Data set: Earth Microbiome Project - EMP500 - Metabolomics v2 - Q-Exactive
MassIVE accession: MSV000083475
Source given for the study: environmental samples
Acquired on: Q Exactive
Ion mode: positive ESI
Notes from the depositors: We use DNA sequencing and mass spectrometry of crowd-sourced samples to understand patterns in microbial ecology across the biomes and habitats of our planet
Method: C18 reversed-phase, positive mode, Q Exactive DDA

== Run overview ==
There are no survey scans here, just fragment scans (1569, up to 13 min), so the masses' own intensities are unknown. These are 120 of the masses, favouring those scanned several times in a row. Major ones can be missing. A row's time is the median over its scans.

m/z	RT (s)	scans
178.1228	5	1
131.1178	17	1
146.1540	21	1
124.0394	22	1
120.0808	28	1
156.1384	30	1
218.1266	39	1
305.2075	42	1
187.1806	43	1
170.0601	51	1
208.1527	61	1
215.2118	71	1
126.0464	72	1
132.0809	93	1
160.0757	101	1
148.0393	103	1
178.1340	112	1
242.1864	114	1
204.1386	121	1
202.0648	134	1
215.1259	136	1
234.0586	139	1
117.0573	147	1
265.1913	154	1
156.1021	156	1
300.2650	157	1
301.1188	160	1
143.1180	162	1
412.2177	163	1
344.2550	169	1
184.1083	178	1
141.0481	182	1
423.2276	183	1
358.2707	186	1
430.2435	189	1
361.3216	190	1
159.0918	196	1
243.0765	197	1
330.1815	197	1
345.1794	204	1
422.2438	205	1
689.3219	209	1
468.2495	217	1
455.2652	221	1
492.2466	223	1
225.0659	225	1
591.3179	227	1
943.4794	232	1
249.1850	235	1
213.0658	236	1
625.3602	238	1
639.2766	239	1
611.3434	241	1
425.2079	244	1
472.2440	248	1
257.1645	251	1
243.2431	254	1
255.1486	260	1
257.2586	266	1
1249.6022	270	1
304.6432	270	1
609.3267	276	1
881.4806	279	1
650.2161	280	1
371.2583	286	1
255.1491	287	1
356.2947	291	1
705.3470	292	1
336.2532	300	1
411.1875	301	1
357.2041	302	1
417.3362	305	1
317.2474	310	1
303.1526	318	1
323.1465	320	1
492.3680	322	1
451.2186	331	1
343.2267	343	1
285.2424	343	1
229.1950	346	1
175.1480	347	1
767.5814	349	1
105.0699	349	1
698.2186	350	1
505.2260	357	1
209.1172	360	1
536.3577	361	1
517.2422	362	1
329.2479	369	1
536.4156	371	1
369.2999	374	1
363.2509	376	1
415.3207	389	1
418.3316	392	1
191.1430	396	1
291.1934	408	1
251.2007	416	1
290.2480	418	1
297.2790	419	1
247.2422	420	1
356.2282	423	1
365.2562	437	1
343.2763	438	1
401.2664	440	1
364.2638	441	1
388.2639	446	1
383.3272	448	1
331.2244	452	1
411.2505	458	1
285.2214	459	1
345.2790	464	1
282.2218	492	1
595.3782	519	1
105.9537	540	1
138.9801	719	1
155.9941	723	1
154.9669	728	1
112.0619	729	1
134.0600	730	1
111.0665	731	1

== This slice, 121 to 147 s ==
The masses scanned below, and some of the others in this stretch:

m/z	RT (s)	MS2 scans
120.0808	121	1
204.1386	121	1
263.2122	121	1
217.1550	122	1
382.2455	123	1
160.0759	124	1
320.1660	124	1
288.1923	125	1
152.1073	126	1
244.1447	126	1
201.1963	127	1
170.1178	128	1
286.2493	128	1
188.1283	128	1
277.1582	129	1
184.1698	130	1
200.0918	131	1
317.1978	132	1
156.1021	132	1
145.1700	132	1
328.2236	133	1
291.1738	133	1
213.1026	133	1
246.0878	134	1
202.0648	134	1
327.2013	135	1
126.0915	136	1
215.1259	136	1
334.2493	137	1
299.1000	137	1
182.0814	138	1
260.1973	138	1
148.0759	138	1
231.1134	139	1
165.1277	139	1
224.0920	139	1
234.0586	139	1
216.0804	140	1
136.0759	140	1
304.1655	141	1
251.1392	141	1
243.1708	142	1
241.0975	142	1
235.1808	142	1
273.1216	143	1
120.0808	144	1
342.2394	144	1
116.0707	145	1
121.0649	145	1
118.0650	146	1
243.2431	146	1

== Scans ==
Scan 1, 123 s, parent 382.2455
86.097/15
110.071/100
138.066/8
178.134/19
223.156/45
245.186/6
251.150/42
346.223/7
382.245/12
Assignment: Ion C18H32N5O4+, likely [M+H]+ of C18H31N5O4; structure open.
Chance of each structure for C18H31N5O4 [M+H]+: 16% CC(C)CC(NC(=O)C(CC(C)C)NC(=O)C(N)Cc1cnc[nH]1)C(=O)O; 8% CCC(C)C(NC(=O)C(CC(C)C)NC(=O)C(N)Cc1cnc[nH]1)C(=O)O; 8% CCC(C)C(NC(=O)C(NC(=O)C(N)Cc1cnc[nH]1)C(C)CC)C(=O)O; 6% CCC(C)C(NC(=O)C(N)Cc1cnc[nH]1)C(=O)NC(CC(C)C)C(=O)O; 62% not listed
Peaks: 86.097: C5H12N+; 110.071: C5H8N3+; 138.066: C6H8N3O+; 178.134: C10H16N3+; 223.156: C11H19N4O+; 245.186: C12H25N2O3+; 251.150: C12H19N4O2+; 346.223: C18H28N5O2+ (loss of 2 H2O); 382.245: C18H32N5O4+ (precursor)

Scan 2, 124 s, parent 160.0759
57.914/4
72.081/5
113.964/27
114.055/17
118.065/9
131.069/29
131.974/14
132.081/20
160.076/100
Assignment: The ion is C10H10NO+.

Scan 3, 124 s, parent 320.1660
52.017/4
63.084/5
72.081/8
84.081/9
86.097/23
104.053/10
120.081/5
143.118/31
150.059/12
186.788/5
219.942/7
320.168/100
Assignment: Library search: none. No confident formula. Fragments with one fitting formula: 120.081 C8H10N+, 86.097 C5H12N+, 84.081 C5H10N+, 72.081 C4H10N+.

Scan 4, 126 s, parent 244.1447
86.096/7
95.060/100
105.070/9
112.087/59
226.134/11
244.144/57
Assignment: Ion C14H18N3O+, likely [M+H]+ of C14H17N3O; structure open. Class: Fatty Acyls.
Peaks: 86.096: C5H12N+; 95.060: C5H7N2+; 105.070: C8H9+; 112.087: C5H10N3+; 226.134: C14H16N3+ (loss of H2O); 244.144: C14H18N3O+ (precursor)

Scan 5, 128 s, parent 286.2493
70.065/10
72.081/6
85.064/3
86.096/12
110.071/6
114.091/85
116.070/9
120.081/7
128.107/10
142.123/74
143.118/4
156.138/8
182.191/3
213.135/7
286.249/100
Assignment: The ion is C15H32N3O2+.
Peaks: 70.065: C4H8N+; 72.081: C4H10N+; 85.064: C5H9O+; 86.096: C5H12N+; 110.071: C5H8N3+; 114.091: C6H12NO+; 116.070: C5H10NO2+; 120.081: C8H10N+; 128.107: C7H14NO+; 142.123: C8H16NO+; 143.118: C7H15N2O+; 156.138: C9H18NO+; 182.191: C12H24N+; 286.249: C15H32N3O2+ (precursor)

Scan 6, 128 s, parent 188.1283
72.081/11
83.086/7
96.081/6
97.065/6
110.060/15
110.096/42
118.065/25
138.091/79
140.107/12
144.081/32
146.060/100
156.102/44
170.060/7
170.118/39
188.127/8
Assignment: Ion C9H18NO3+, likely [M+H]+ of C9H17NO3; structure open.
Peaks: 72.081: C4H10N+; 83.086: C6H11+; 96.081: C6H10N+ (loss of C3H8O3); 97.065: C6H9O+ (loss of C3H9NO2); 110.060: C6H8NO+; 110.096: C7H12N+ (loss of C2H6O3); 118.065: C8H8N+; 138.091: C8H12NO+; 140.107: C8H14NO+ (loss of CH4O2); 156.102: C8H14NO2+ (loss of CH4O); 170.118: C9H16NO2+ (loss of H2O); 188.127: C9H18NO3+ (precursor)

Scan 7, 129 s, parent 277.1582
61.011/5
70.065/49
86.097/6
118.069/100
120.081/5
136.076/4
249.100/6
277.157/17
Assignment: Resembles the [M+H]+ spectrum of Met-Leu (CSCCC(N)C(=O)NC(CC(C)C)C(=O)O, m/z 263.1424); the precursor differs by +CH2. (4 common, 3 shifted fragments) That gives C12H24N2O3S ([M+H]+). Most simply one more CH2 (methylated form or homolog), position undetermined. Treat the relationship as a lead only.
Peaks: 61.011: C2H5S+; 70.065: C4H8N+; 86.097: C5H12N+; 118.069: C5H12NS+; 120.081: C8H10N+; 277.157: C12H25N2O3S+ (precursor)

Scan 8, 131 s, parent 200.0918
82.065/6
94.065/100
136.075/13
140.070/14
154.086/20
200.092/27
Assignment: Ion C9H14NO4+, likely [M+H]+ of C9H13NO4; structure open.
Peaks: 82.065: C5H8N+; 94.065: C6H8N+; 136.075: C8H10NO+ (loss of CH2O2 + H2O); 140.070: C7H10NO2+ (loss of C2H4O2); 154.086: C8H12NO2+ (loss of CH2O2); 200.092: C9H14NO4+ (precursor)

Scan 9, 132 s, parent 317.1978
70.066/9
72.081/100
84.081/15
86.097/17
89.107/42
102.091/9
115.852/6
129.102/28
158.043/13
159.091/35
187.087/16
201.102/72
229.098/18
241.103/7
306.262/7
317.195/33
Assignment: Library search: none. Tentative formulas, best first: C17H25N4O2+ 0.19. Fragments with one fitting formula: 159.091 C10H11N2+, 129.102 C6H13N2O+, 102.091 C5H12NO+, 89.107 C4H13N2+, 86.097 C5H12N+, 84.081 C5H10N+, 72.081 C4H10N+, 70.066 C4H8N+.

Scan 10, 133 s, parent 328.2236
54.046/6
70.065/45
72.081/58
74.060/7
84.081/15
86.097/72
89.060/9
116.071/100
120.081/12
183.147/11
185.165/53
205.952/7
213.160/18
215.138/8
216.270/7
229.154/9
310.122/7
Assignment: Ion C16H30N3O4+, likely [M+H]+ of C16H29N3O4; structure open. Class: Carboxylic acids and derivatives.
Chance of each structure for C16H29N3O4 [M+H]+: 10% Ile-Val-Pro, CCC(C)C(N)C(=O)NC(C(=O)N1CCCC1C(=O)O)C(C)C; 8% Val-Ile-Pro, CCC(C)C(NC(=O)C(N)C(C)C)C(=O)N1CCCC1C(=O)O; 6% Leu-Val-Pro, CC(C)CC(N)C(=O)NC(C(=O)N1CCCC1C(=O)O)C(C)C; 4% Val-Leu-Pro, CC(C)CC(NC(=O)C(N)C(C)C)C(=O)N1CCCC1C(=O)O; 72% not listed
Peaks: 70.065: C4H8N+; 72.081: C4H10N+; 74.060: C3H8NO+; 84.081: C5H10N+; 86.097: C5H12N+; 116.071: C5H10NO2+; 120.081: C8H10N+; 185.165: C10H21N2O+; 213.160: C11H21N2O2+; 229.154: C11H21N2O3+ (loss of C5H9NO)

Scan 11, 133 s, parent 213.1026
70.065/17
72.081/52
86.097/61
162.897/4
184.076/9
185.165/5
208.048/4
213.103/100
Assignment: Ion formula probably C13H13N2O+. This ion alone may not settle the call.

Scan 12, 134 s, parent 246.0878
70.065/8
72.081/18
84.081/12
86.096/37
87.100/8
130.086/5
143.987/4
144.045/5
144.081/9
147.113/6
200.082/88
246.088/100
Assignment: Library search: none. Tentative formulas, best first: C12H12N3O3+ 0.73. The first would be C12H11N3O3 as [M+H]+. Under C12H12N3O3+: fragment formulas: 200.082 C11H10N3O+, 144.081 C10H10N+, 144.045 C9H6NO+, 70.065 C4H8N+. Losses from the precursor: CH2O2 to 200.082.

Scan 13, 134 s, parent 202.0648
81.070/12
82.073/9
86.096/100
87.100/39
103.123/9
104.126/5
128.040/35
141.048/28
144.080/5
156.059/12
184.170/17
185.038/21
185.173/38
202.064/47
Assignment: Ion C7H12N3O2S+, likely [M+H]+ of C7H11N3O2S; structure open. Class: Carboxylic acids and derivatives. A better scan would help confirm this.
Chance of each structure for C7H11N3O2S [M+H]+: 43% Ovothiol A, Cn1cnc(S)c1CC(N)C(=O)O; 7% Cn1cnc(CC(N)C(=O)O)c1S; 4% Cn1c(CC(N)C(=O)O)c[nH]c1=S; 46% not listed
Peaks: 81.070: C6H9+; 86.096: C5H12N+; 141.048: C6H9N2S+ (loss of CH3NO2); 156.059: C6H10N3S+ (loss of CH2O2); 185.038: C7H9N2O2S+ (loss of NH3); 202.064: C7H12N3O2S+ (precursor)

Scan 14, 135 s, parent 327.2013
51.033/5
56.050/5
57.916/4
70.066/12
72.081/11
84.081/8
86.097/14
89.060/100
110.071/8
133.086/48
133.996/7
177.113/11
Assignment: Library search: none. No confident formula. Fragments with one fitting formula: 133.086 C6H13O3+, 110.071 C5H8N3+, 89.060 C4H9O2+, 86.097 C5H12N+, 84.081 C5H10N+, 72.081 C4H10N+, 70.066 C4H8N+.

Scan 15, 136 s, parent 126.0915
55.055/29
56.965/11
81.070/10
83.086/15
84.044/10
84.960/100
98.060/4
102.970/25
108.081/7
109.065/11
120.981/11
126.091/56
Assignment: The ion is C7H12NO+. Much of the strong signal is not assigned to this ion.

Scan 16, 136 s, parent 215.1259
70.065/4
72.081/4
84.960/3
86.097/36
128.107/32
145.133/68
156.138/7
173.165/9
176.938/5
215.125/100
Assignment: Likely inorganic or metal-containing ion. A better scan would help confirm this.

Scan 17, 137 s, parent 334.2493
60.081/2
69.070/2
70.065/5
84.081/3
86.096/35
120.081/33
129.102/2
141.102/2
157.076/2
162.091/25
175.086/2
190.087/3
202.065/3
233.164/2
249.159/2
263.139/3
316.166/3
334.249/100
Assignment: Ion formula probably C19H32N3O2+. This ion alone may not settle the call.
Peaks: 60.081: C3H10N+; 69.070: C5H9+; 70.065: C4H8N+; 84.081: C5H10N+; 86.096: C5H12N+; 120.081: C8H10N+; 129.102: C6H13N2O+; 141.102: C7H13N2O+; 157.076: C10H9N2+; 162.091: C10H12NO+; 175.086: C10H11N2O+; 190.087: C11H12NO2+; 233.164: C14H21N2O+; 249.159: C14H21N2O2+ (loss of C5H11N); 334.249: C19H32N3O2+ (precursor)

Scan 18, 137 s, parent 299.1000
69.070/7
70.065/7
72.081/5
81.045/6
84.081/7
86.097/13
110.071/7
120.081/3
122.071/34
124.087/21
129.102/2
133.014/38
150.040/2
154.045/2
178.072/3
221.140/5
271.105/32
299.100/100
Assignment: Ion formula probably C14H16N2NaO4+. This ion alone may not settle the call.
Peaks: 69.070: C5H9+; 70.065: C4H8N+; 72.081: C4H10N+; 81.045: C4H5N2+; 84.081: C5H10N+; 86.097: C5H12N+; 120.081: C8H10N+; 129.102: C6H13N2O+; 133.014: C5H4NNaO2+•; 271.105: C13H16N2NaO3+ (loss of CO); 299.100: C14H16N2NaO4+ (precursor)

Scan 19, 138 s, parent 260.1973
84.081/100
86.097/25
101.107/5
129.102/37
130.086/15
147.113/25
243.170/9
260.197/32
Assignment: [M+H]+ of H-Lys-Leu-OH (C12H25N3O3); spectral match. CC(C)CC(NC(=O)C(N)CCCCN)C(=O)O The isomer Lysyl-Isoleucine (CCC(C)C(NC(=O)C(N)CCCCN)C(=O)O) fits about as well. Class: Carboxylic acids and derivatives.
Peaks: 84.081: C5H10N+; 86.097: C5H12N+; 101.107: C5H13N2+; 129.102: C6H13N2O+; 130.086: C6H12NO2+; 147.113: C6H15N2O2+; 243.170: C12H23N2O3+ (loss of NH3); 260.197: C12H26N3O3+ (precursor)

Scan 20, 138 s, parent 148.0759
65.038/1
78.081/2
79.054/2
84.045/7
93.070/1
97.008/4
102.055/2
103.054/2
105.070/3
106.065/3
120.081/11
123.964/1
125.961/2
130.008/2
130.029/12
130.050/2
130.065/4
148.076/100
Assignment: Ion C9H10NO+, likely [M+H]+ of C9H9NO; structure open.
Peaks: 65.038: C5H5+ (loss of C4H5NO); 79.054: C6H7+ (loss of C3H3NO); 84.045: C4H6NO+ (loss of C5H4); 93.070: C7H9+ (loss of C2HNO); 103.054: C8H7+ (loss of CH3NO); 105.070: C8H9+ (loss of HNCO); 106.065: C7H8N+ (loss of C2H2O); 120.081: C8H10N+ (loss of CO); 130.065: C9H8N+ (loss of H2O); 148.076: C9H10NO+ (precursor)

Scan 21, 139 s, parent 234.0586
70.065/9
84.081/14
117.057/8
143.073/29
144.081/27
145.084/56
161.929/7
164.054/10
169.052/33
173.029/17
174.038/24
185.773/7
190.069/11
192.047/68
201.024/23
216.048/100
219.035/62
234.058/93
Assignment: Ion C12H12NO2S+, likely [M+H]+ of C12H11NO2S; structure open.
Peaks: 70.065: C4H8N+; 143.073: C10H9N+•; 144.081: C10H10N+ (loss of C2H2O2S); 164.054: C9H10NS+ (loss of C3H2O2); 169.052: C11H7NO+•; 173.029: C10H7NS+•; 174.038: C10H8NS+ (loss of C2H4O2); 190.069: C11H12NS+ (loss of CO2); 192.047: C10H10NOS+ (loss of C2H2O); 201.024: C11H7NOS+•; 216.048: C12H10NOS+ (loss of H2O); 219.035: C11H9NO2S+•; 234.058: C12H12NO2S+ (precursor)

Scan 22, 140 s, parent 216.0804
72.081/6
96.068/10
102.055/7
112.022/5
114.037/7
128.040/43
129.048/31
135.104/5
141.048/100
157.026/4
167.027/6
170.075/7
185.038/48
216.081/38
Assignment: Tentatively Ovothiol B, CNC(Cc1c(S)ncn1C)C(=O)O (C8H13N3O2S, [M+H]+).
Chance of each structure for C8H13N3O2S [M+H]+: 56% Ovothiol B, CNC(Cc1c(S)ncn1C)C(=O)O; 44% not listed
Peaks: 72.081: C4H10N+; 102.055: C4H8NO2+; 112.022: C5H6NS+; 114.037: C5H8NS+; 129.048: C5H9N2S+ (loss of C3H5NO2); 141.048: C6H9N2S+ (loss of C2H5NO2); 167.027: C7H7N2OS+; 170.075: C7H12N3S+ (loss of CH2O2); 185.038: C7H9N2O2S+ (loss of CH5N); 216.081: C8H14N3O2S+ (precursor)

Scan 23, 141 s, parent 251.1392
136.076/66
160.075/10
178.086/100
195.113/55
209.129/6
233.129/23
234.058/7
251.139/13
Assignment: Ion formula probably C13H19N2O3+.
Peaks: 136.076: C8H10NO+; 160.075: C10H10NO+ (loss of C3H9NO2); 178.086: C10H12NO2+ (loss of C3H7NO); 195.113: C10H15N2O2+ (loss of C3H4O); 209.129: C11H17N2O2+ (loss of C2H2O); 233.129: C13H17N2O2+ (loss of H2O); 251.139: C13H19N2O3+ (precursor)

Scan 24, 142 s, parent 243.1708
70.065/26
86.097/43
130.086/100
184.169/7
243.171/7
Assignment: Comes out with scan 19, and together they fit one molecule, C12H25N3O3, as [M+H]+ there and [M+H-NH3]+ here. That would make the ion C12H23N2O3+.
Peaks: 70.065: C4H8N+; 86.097: C5H12N+; 130.086: C6H12NO2+; 184.169: C11H22NO+ (loss of CHNO2); 243.171: C12H23N2O3+ (precursor)

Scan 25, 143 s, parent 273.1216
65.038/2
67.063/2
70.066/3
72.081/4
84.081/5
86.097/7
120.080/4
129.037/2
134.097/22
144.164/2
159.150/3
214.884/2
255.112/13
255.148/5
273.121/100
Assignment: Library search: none. No confident formula. Losses from the precursor: H2O to 255.112. Fragments with one fitting formula: 159.150 C8H19N2O+, 134.097 C9H12N+, 120.080 C8H10N+, 86.097 C5H12N+, 84.081 C5H10N+, 72.081 C4H10N+, 70.066 C4H8N+.

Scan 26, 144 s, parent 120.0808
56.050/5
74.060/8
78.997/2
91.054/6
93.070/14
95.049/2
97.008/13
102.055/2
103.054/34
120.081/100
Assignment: The ion is C8H10N+.
Peaks: 56.050: C3H6N+ (loss of C5H4); 91.054: C7H7+ (loss of CH3N); 93.070: C7H9+ (loss of HCN); 103.054: C8H7+ (loss of NH3); 120.081: C8H10N+ (precursor)

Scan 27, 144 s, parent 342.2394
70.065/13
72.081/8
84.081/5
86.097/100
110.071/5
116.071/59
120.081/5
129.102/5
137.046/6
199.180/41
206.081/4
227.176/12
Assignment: Tentatively Ile-Ile-Pro, CCC(C)C(N)C(=O)NC(C(=O)N1CCCC1C(=O)O)C(C)CC or a related isomer (C17H31N3O4, [M+H]+). Class: Carboxylic acids and derivatives.
Chance of each structure for C17H31N3O4 [M+H]+: 25% Ile-Ile-Pro, CCC(C)C(N)C(=O)NC(C(=O)N1CCCC1C(=O)O)C(C)CC; 8% Ile-Leu-Pro, CCC(C)C(N)C(=O)NC(CC(C)C)C(=O)N1CCCC1C(=O)O; 5% Leu-Ile-Pro, CCC(C)C(NC(=O)C(N)CC(C)C)C(=O)N1CCCC1C(=O)O; 5% Leu-Leu-Pro, CC(C)CC(N)C(=O)NC(CC(C)C)C(=O)N1CCCC1C(=O)O; 57% not listed
Peaks: 70.065: C4H8N+; 72.081: C4H10N+; 84.081: C5H10N+; 86.097: C5H12N+; 110.071: C5H8N3+; 116.071: C5H10NO2+; 120.081: C8H10N+; 129.102: C6H13N2O+; 199.180: C11H23N2O+; 227.176: C12H23N2O2+

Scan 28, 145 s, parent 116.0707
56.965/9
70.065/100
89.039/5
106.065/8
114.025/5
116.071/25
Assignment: The ion is C5H10NO2+. Class: Carboxylic acids and derivatives. May be an in-source fragment.
Peaks: 70.065: C4H8N+ (loss of CH2O2); 116.071: C5H10NO2+ (precursor)

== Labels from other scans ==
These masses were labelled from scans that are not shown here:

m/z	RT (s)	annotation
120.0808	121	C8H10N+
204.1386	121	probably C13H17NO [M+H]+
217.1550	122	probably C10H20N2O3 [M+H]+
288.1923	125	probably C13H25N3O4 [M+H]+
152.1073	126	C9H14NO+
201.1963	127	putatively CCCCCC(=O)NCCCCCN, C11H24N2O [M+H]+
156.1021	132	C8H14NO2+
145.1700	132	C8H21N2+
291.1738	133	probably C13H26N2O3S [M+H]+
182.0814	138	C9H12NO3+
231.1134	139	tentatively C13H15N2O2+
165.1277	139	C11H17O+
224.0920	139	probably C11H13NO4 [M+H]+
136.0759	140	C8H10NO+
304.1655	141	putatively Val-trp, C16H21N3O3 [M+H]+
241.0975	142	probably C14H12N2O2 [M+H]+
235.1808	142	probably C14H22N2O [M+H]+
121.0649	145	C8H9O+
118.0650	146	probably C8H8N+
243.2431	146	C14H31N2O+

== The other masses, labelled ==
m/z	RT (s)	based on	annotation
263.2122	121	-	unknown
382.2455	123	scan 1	probably C18H31N5O4 [M+H]+
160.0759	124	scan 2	probably C10H10NO+
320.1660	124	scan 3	unknown
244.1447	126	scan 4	probably C14H17N3O [M+H]+
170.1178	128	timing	probably [M+H-H2O]+ of the molecule that gives 188.1283 (C9H17NO3)
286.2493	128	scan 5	C15H32N3O2+
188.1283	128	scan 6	probably C9H17NO3 [M+H]+
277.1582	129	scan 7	probably C12H24N2O3S [M+H]+
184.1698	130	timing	probably [M+H-NH3]+ of the molecule that gives 201.1963 (putatively CCCCCC(=O)NCCCCCN)
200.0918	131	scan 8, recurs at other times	probably C9H13NO4 [M+H]+ (perhaps background, or a peak's tail)
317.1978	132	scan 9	unknown
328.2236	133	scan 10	probably C16H29N3O4 [M+H]+
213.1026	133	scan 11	tentatively C13H13N2O+
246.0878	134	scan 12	unknown
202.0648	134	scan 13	probably C7H11N3O2S [M+H]+
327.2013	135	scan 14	unknown
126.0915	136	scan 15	probably C7H12NO+ (the spectrum may be mixed)
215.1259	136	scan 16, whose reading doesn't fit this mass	unknown
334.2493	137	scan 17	tentatively C19H32N3O2+
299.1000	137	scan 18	tentatively C14H16N2NaO4+
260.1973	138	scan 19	putatively H-Lys-Leu-OH or an isomer, C12H25N3O3 [M+H]+
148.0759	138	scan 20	probably C9H9NO [M+H]+
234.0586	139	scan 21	probably C12H11NO2S [M+H]+
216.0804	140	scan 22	tentatively Ovothiol B, C8H13N3O2S [M+H]+
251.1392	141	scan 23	tentatively C13H19N2O3+
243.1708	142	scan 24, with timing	probably [M+H-NH3]+ of the molecule that gives 260.1973 (putatively H-Lys-Leu-OH or an isomer)
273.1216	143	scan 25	unknown
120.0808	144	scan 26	C8H10N+
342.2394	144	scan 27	tentatively Ile-Ile-Pro or an isomer, C17H31N3O4 [M+H]+
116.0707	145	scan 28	C5H10NO2+

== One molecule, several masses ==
- At 127 s, 2 masses probably come from one molecule, putatively CCCCCC(=O)NCCCCCN (C11H24N2O): 201.1963 [M+H]+ and 184.1698 [M+H-NH3]+.
- At 128 s, 2 masses probably come from one molecule, C9H17NO3: 188.1283 [M+H]+ and 170.1178 [M+H-H2O]+.
- At 138 s, 2 masses probably come from one molecule, putatively H-Lys-Leu-OH or an isomer (C12H25N3O3): 260.1973 [M+H]+ and 243.1708 [M+H-NH3]+.